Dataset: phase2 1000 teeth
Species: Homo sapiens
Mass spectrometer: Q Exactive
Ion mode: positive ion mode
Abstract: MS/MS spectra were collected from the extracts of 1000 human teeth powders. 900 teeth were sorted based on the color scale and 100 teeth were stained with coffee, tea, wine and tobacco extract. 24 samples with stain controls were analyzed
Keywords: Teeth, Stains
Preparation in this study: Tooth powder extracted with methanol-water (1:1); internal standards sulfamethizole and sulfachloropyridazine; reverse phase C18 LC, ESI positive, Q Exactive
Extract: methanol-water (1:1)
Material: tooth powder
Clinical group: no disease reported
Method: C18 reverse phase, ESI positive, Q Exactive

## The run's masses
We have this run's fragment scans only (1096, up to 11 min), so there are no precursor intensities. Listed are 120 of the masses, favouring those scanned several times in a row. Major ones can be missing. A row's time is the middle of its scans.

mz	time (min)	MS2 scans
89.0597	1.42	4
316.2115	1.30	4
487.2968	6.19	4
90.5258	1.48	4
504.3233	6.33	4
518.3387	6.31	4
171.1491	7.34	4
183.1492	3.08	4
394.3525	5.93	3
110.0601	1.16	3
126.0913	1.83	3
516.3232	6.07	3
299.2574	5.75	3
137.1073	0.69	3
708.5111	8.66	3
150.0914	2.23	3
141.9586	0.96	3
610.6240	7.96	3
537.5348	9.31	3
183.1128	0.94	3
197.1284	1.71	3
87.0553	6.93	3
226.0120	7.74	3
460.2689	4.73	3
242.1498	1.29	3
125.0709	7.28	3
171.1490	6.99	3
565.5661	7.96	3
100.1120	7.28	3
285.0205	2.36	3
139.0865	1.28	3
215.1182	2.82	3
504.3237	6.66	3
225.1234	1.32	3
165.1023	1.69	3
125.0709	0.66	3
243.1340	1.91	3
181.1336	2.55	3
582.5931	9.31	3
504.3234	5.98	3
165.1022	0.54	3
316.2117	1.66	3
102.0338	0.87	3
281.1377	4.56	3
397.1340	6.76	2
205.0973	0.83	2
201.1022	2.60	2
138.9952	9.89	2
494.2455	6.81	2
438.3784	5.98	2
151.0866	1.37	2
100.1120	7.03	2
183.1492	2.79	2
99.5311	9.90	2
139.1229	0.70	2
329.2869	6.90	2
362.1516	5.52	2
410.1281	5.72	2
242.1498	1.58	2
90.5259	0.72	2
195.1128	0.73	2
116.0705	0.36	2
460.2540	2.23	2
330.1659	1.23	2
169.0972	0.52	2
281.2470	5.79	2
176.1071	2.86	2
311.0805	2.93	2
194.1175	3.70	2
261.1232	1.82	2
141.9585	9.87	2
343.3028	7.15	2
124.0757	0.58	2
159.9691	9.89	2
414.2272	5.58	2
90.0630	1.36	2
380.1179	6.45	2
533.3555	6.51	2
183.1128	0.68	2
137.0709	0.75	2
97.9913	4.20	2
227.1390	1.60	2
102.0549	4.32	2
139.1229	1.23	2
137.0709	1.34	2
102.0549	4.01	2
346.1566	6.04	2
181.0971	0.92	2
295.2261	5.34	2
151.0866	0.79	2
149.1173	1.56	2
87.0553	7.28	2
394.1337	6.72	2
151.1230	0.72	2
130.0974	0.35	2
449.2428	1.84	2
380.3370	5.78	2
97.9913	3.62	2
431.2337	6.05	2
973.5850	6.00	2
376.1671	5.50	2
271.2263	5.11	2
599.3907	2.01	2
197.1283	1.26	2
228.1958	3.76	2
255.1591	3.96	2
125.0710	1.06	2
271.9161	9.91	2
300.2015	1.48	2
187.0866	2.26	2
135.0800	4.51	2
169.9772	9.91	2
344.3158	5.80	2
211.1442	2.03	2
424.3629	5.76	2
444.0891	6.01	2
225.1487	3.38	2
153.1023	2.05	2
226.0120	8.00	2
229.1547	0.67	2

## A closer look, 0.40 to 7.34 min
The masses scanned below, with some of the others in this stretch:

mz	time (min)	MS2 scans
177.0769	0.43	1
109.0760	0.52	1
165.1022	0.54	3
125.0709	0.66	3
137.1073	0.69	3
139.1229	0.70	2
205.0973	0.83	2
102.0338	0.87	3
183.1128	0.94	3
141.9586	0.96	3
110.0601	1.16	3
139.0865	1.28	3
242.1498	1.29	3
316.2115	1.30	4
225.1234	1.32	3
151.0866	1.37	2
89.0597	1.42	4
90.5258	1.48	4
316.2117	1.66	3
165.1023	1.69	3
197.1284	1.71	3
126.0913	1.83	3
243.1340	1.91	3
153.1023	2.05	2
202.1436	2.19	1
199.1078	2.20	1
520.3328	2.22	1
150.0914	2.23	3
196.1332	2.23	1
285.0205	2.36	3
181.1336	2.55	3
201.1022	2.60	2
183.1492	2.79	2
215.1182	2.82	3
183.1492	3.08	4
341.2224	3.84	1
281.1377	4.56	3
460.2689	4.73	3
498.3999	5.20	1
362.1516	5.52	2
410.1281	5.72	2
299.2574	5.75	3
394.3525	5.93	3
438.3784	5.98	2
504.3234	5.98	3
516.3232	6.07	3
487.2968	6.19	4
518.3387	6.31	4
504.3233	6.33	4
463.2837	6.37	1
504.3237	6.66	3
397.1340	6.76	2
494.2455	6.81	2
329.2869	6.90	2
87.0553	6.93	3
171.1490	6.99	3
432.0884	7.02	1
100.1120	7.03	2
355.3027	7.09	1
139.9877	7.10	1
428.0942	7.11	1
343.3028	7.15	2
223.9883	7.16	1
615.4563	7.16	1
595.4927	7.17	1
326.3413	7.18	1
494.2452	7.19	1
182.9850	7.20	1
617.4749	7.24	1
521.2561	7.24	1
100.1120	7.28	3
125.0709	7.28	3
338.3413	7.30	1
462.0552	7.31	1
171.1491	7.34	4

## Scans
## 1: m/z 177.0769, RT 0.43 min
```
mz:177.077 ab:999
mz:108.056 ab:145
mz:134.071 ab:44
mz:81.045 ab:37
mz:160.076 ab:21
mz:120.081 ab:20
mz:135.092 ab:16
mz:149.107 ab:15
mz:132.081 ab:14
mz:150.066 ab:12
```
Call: Assigned product ions: 134.071 C7H8N3+, 108.056 C5H6N3+. C8H9N4O+; most likely C8H8N4O as [M+H]+. No structure assigned. Estimated probability 0.96.

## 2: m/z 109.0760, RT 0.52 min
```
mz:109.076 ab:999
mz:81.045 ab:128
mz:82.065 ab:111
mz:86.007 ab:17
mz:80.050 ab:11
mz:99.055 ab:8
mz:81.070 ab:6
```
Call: Assigned product ions: 82.065 C5H8N+, 81.045 C4H5N2+, 80.050 C5H6N+. Composition C6H9N2+; not identified further. Estimated probability 1.00.

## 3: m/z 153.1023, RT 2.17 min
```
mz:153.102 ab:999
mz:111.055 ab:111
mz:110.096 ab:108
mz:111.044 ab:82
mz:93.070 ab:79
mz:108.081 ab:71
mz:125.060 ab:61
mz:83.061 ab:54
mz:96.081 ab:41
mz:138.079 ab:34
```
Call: Fragments: 111.055 C5H7N2O+, 110.096 C7H12N+, 93.070 C7H9+. Composition C8H13N2O+; not identified further. Estimated probability 0.98.

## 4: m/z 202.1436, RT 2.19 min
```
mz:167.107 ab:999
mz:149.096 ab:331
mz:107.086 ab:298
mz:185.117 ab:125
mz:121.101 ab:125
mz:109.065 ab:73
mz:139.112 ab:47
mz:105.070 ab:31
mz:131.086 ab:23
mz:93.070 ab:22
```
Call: Fragments: 167.107 C10H15O2+, 149.096 C10H13O+, 107.086 C8H11+. C10H20NO3+; most likely C10H16O3 as [M+NH4]+. No structure assigned. Estimated probability 0.99. Likely class: Lactones.
Possible structures for C10H16O3 [M+NH4]+ (probability): CC(=O)CCCCC1CCC(=O)O1 (in silico), p=0.17 | CC(=O)CCC1CC(=O)OC1(C)C, p=0.03 | 6,6-dimethyl-5-(2-oxopropyl)oxan-2-one, CC(=O)CC1CCC(=O)OC1(C)C, p=0.03 | other, p=0.77

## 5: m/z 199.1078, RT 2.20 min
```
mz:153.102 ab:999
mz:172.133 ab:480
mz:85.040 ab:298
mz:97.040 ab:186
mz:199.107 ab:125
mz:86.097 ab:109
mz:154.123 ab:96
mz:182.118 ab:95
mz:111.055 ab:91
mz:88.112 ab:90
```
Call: Assigned product ions: 153.102 C8H13N2O+, 97.040 C4H5N2O+, 85.040 C3H5N2O+. C9H15N2O3+; most likely C9H14N2O3 as [M+H]+. No structure assigned. Estimated probability 0.93. Likely class: Carboxylic acids and derivatives.
Possible structures for C9H14N2O3 [M+H]+ (probability): 2-[(2-isocyanoacetyl)amino]-4-methylpentanoic acid, [C-]#[N+]CC(=O)NC(CC(C)C)C(=O)O, p=0.25 | 4-methyl-2-(2-oxo-1H-imidazol-3-yl)pentanoic acid, CC(C)CC(C(=O)O)n1cc[nH]c1=O, p=0.07 | other, p=0.68

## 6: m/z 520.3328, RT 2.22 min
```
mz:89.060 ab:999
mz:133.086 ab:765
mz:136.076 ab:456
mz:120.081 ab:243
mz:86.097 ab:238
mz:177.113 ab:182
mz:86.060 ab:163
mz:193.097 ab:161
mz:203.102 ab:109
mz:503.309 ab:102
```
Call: Fragments: 177.113 C8H17O4+, 133.086 C6H13O3+, 89.060 C4H9O2+. Composition C22H50NO12+; not identified further. Estimated probability 1.00. Likely class: Organooxygen compounds.

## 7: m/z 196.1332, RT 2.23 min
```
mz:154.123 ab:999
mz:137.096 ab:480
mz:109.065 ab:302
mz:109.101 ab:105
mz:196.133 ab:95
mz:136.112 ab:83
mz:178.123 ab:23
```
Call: Peaks explained: 154.123 C9H16NO+, 137.096 C9H13O+, 109.101 C8H13+, 109.065 C7H9O+. Composition C11H18NO2+; not identified further. Estimated probability 1.00.

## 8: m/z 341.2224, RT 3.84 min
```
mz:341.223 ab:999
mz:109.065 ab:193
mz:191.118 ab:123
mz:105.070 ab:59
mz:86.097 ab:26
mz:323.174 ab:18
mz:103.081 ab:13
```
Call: Composition C21H29N2O2+; not identified further. Estimated probability 0.93.

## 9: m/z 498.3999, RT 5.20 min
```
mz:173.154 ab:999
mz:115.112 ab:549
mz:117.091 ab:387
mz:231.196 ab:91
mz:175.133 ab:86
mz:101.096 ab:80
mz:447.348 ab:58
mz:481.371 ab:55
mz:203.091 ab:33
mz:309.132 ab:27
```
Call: Fragment formulas: 231.196 C13H27O3+, 175.133 C9H19O3+, 173.154 C10H21O2+, 117.091 C6H13O2+, 115.112 C7H15O+, 101.096 C6H13O+. C25H56NO8+; most likely C25H52O8 as [M+NH4]+. No structure assigned. Estimated probability 0.99. Likely class: Organooxygen compounds.

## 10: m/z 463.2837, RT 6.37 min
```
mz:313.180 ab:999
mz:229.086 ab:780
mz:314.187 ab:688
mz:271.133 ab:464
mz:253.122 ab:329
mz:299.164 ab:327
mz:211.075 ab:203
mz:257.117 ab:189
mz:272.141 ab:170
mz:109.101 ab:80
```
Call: Fragments: 313.180 C20H25O3+, 229.086 C14H13O3+. C30H39O4+; most likely C30H38O4 as [M+H]+. No structure assigned. Estimated probability 0.92.

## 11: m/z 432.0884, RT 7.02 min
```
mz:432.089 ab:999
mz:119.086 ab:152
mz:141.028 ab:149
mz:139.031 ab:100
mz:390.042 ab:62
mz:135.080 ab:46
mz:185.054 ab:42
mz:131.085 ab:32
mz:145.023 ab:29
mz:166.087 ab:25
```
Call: Neutral losses: C3H6 to 390.042. By mass alone: 131.085 C10H11+, 119.086 C9H11+. Formula: undetermined. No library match.

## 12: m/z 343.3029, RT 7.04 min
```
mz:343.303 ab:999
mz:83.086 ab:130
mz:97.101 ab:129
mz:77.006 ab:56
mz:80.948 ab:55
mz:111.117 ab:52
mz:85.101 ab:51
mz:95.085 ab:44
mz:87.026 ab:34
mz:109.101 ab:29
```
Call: By mass alone: 111.117 C8H15+, 97.101 C7H13+, 95.085 C7H11+, 85.101 C6H13+, 83.086 C6H11+. Tentative formulas, best first: C21H43OS+, score 0.25. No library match.

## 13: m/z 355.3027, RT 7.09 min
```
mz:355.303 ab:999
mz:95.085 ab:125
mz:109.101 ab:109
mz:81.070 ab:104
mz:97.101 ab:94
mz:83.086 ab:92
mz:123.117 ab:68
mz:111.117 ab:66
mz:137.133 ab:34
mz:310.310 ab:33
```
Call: By mass alone: 109.101 C8H13+, 97.101 C7H13+, 95.085 C7H11+, 83.086 C6H11+, 81.070 C6H9+. Tentative formulas, best first: C22H43OS+, score 0.30. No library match.

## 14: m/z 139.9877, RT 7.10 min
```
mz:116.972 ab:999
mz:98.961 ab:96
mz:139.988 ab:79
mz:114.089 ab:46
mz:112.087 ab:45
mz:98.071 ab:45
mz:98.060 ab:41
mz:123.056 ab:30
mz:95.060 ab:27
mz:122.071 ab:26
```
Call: Reads as inorganic or metal-containing ion. A better scan would help confirm this. Estimated probability 0.78.

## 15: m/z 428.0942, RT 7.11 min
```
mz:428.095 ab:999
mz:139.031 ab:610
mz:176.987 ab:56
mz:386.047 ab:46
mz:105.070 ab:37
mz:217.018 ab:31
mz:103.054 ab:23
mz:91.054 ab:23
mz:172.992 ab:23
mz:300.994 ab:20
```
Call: Assigned ions: 386.047 C18H19Cl3NO2+, 217.018 C10H11Cl2O+, 176.987 C7H7Cl2O+, 139.031 C8H8Cl+, 105.070 C8H9+. Ion formula probably C21H25Cl3NO2+. Estimated probability 0.51.

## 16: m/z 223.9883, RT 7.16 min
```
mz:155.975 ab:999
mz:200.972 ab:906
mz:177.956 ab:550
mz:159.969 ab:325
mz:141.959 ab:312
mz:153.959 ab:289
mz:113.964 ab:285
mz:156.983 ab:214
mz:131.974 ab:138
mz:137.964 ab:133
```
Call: Reads as inorganic or metal-containing ion. Estimated probability 0.80.

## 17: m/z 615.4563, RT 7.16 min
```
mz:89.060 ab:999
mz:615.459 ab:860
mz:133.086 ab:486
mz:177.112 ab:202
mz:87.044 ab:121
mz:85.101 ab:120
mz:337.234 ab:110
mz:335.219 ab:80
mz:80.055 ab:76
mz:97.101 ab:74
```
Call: Ion formula probably C36H64NaO6+. A better scan would help confirm this. Estimated probability 0.81.

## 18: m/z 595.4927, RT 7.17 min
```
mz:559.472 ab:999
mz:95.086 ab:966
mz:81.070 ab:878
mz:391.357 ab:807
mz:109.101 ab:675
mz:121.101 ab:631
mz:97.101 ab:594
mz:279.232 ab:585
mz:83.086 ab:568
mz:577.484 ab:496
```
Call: Neutral losses: H2O to 577.484, 2 H2O to 559.472. C36H67O6+; most likely C36H66O6 as [M+H]+. No structure assigned. Estimated probability 0.80.

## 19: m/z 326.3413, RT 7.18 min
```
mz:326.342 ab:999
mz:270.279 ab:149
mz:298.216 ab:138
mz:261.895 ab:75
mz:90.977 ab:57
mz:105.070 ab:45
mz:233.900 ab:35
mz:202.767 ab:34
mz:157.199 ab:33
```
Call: Neutral losses: C4H8 to 270.279. Composition C21H44NO+; not identified further. A better scan would help confirm this.

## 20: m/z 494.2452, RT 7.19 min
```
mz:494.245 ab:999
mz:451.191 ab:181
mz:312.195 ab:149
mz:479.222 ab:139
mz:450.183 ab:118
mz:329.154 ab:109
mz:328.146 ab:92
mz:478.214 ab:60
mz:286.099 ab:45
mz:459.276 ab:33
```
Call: Tentative formulas, best first: C30H37ClNO3+, score 0.11. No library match.

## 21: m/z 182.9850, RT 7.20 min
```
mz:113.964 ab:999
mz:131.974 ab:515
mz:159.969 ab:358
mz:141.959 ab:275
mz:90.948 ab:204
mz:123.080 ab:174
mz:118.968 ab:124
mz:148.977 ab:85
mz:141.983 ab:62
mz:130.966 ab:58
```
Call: Reads as inorganic or metal-containing ion. Estimated probability 0.80.

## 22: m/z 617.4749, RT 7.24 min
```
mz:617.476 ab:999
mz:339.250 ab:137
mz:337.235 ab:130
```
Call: Comes out with scan 18, and together they fit one molecule, C36H66O6, as [M+H]+ there and [M+Na]+ here. The ion is then C36H66NaO6+.

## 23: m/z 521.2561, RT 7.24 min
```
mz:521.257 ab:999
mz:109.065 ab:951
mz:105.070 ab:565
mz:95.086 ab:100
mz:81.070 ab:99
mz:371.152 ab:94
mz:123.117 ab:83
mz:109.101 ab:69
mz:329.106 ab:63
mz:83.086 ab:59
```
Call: Tentative formulas, best first: C28H41O7S+, score 0.58. The first would be C28H40O7S as [M+H]+. Under C28H41O7S+: fragment formulas: 109.065 C7H9O+, 105.070 C8H9+, 95.086 C7H11+, 81.070 C6H9+. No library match.

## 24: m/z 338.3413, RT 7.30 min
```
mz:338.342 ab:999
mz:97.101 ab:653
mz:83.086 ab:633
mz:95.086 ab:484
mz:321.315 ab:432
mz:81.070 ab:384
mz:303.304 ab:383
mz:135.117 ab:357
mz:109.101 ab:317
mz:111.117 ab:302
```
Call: Neutral losses: NH3 to 321.315, H2O + NH3 to 303.304. Peaks explained: 321.315 C22H41O+, 303.304 C22H39+, 97.101 C7H13+, 95.086 C7H11+, 83.086 C6H11+, 81.070 C6H9+. C22H44NO+; most likely C22H43NO as [M+H]+. No structure assigned. Estimated probability 0.98. Likely class: Fatty Acyls.

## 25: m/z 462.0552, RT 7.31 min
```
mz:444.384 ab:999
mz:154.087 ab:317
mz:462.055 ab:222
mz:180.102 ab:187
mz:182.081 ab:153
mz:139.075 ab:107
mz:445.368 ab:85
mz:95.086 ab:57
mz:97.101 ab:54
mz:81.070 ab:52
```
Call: By mass alone: 154.087 C8H12NO2+, 97.101 C7H13+, 95.086 C7H11+, 81.070 C6H9+. Formula: undetermined. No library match.

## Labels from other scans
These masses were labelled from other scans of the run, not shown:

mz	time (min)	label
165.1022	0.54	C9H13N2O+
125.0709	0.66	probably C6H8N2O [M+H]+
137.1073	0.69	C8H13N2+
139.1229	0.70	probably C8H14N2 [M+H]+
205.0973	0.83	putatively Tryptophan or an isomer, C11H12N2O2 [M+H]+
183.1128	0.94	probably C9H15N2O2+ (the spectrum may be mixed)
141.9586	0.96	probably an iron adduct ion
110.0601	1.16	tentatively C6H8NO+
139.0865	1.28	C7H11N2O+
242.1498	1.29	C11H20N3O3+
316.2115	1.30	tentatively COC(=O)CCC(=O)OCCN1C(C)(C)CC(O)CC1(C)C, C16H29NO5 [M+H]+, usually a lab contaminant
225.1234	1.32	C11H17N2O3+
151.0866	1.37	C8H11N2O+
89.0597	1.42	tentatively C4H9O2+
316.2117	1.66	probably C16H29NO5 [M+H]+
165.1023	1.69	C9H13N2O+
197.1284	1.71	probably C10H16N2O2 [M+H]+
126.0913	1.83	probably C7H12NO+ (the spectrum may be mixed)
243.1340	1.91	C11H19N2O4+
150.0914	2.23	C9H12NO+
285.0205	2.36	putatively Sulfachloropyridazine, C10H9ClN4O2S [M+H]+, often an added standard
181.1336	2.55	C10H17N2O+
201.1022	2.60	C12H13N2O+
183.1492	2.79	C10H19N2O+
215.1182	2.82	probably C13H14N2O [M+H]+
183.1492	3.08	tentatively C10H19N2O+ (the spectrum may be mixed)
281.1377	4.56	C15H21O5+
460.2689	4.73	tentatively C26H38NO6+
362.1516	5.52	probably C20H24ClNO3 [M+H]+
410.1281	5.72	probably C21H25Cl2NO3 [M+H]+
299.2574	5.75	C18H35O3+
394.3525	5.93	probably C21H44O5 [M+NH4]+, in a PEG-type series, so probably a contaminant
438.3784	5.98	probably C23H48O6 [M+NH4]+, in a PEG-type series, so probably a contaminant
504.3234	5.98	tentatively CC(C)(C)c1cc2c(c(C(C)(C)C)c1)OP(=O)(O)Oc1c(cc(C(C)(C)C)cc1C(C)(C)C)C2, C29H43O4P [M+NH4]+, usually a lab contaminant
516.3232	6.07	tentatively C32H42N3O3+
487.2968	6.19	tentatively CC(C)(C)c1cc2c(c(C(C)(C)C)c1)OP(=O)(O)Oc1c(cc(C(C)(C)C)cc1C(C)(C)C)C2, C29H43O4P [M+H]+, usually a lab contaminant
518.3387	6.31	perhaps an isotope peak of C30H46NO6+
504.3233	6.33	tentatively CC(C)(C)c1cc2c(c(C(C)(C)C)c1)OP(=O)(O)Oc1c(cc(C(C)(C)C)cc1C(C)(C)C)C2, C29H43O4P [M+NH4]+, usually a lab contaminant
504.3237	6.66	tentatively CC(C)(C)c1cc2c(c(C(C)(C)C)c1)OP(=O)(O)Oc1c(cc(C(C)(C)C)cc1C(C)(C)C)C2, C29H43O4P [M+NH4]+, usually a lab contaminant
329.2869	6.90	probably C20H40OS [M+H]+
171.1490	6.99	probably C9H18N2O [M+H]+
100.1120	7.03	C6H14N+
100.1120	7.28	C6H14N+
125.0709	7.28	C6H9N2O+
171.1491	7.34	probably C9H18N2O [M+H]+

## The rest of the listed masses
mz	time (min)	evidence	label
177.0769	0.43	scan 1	probably C8H8N4O [M+H]+
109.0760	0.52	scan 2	C6H9N2+
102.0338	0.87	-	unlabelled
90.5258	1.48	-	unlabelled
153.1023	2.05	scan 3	C8H13N2O+
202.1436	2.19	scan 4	probably C10H16O3 [M+NH4]+
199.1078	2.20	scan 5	probably C9H14N2O3 [M+H]+
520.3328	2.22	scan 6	C22H50NO12+
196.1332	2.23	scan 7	C11H18NO2+
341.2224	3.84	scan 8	C21H29N2O2+
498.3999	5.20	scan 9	probably C25H52O8 [M+NH4]+
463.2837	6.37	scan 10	probably C30H38O4 [M+H]+
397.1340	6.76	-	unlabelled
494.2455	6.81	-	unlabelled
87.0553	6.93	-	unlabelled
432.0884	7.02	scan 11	unlabelled
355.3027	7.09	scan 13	unlabelled
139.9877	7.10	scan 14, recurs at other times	probably an inorganic or metal-containing ion (perhaps background, or a peak's tail)
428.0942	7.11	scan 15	tentatively C21H25Cl3NO2+
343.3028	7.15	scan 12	unlabelled
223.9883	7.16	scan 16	probably an inorganic or metal-containing ion
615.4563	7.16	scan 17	tentatively C36H64NaO6+
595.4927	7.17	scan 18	probably C36H66O6 [M+H]+
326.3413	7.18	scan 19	probably C21H44NO+
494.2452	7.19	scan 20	unlabelled
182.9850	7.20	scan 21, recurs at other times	probably an inorganic or metal-containing ion (perhaps background, or a peak's tail)
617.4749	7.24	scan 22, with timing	probably [M+Na]+ of the molecule that gives 595.4927 (C36H66O6)
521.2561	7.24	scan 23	unlabelled
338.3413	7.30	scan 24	probably C22H43NO [M+H]+
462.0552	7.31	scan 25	unlabelled

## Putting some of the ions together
- At 7.17 min, 2 masses probably come from one molecule, C36H66O6: 595.4927 [M+H]+ and 617.4749 [M+Na]+.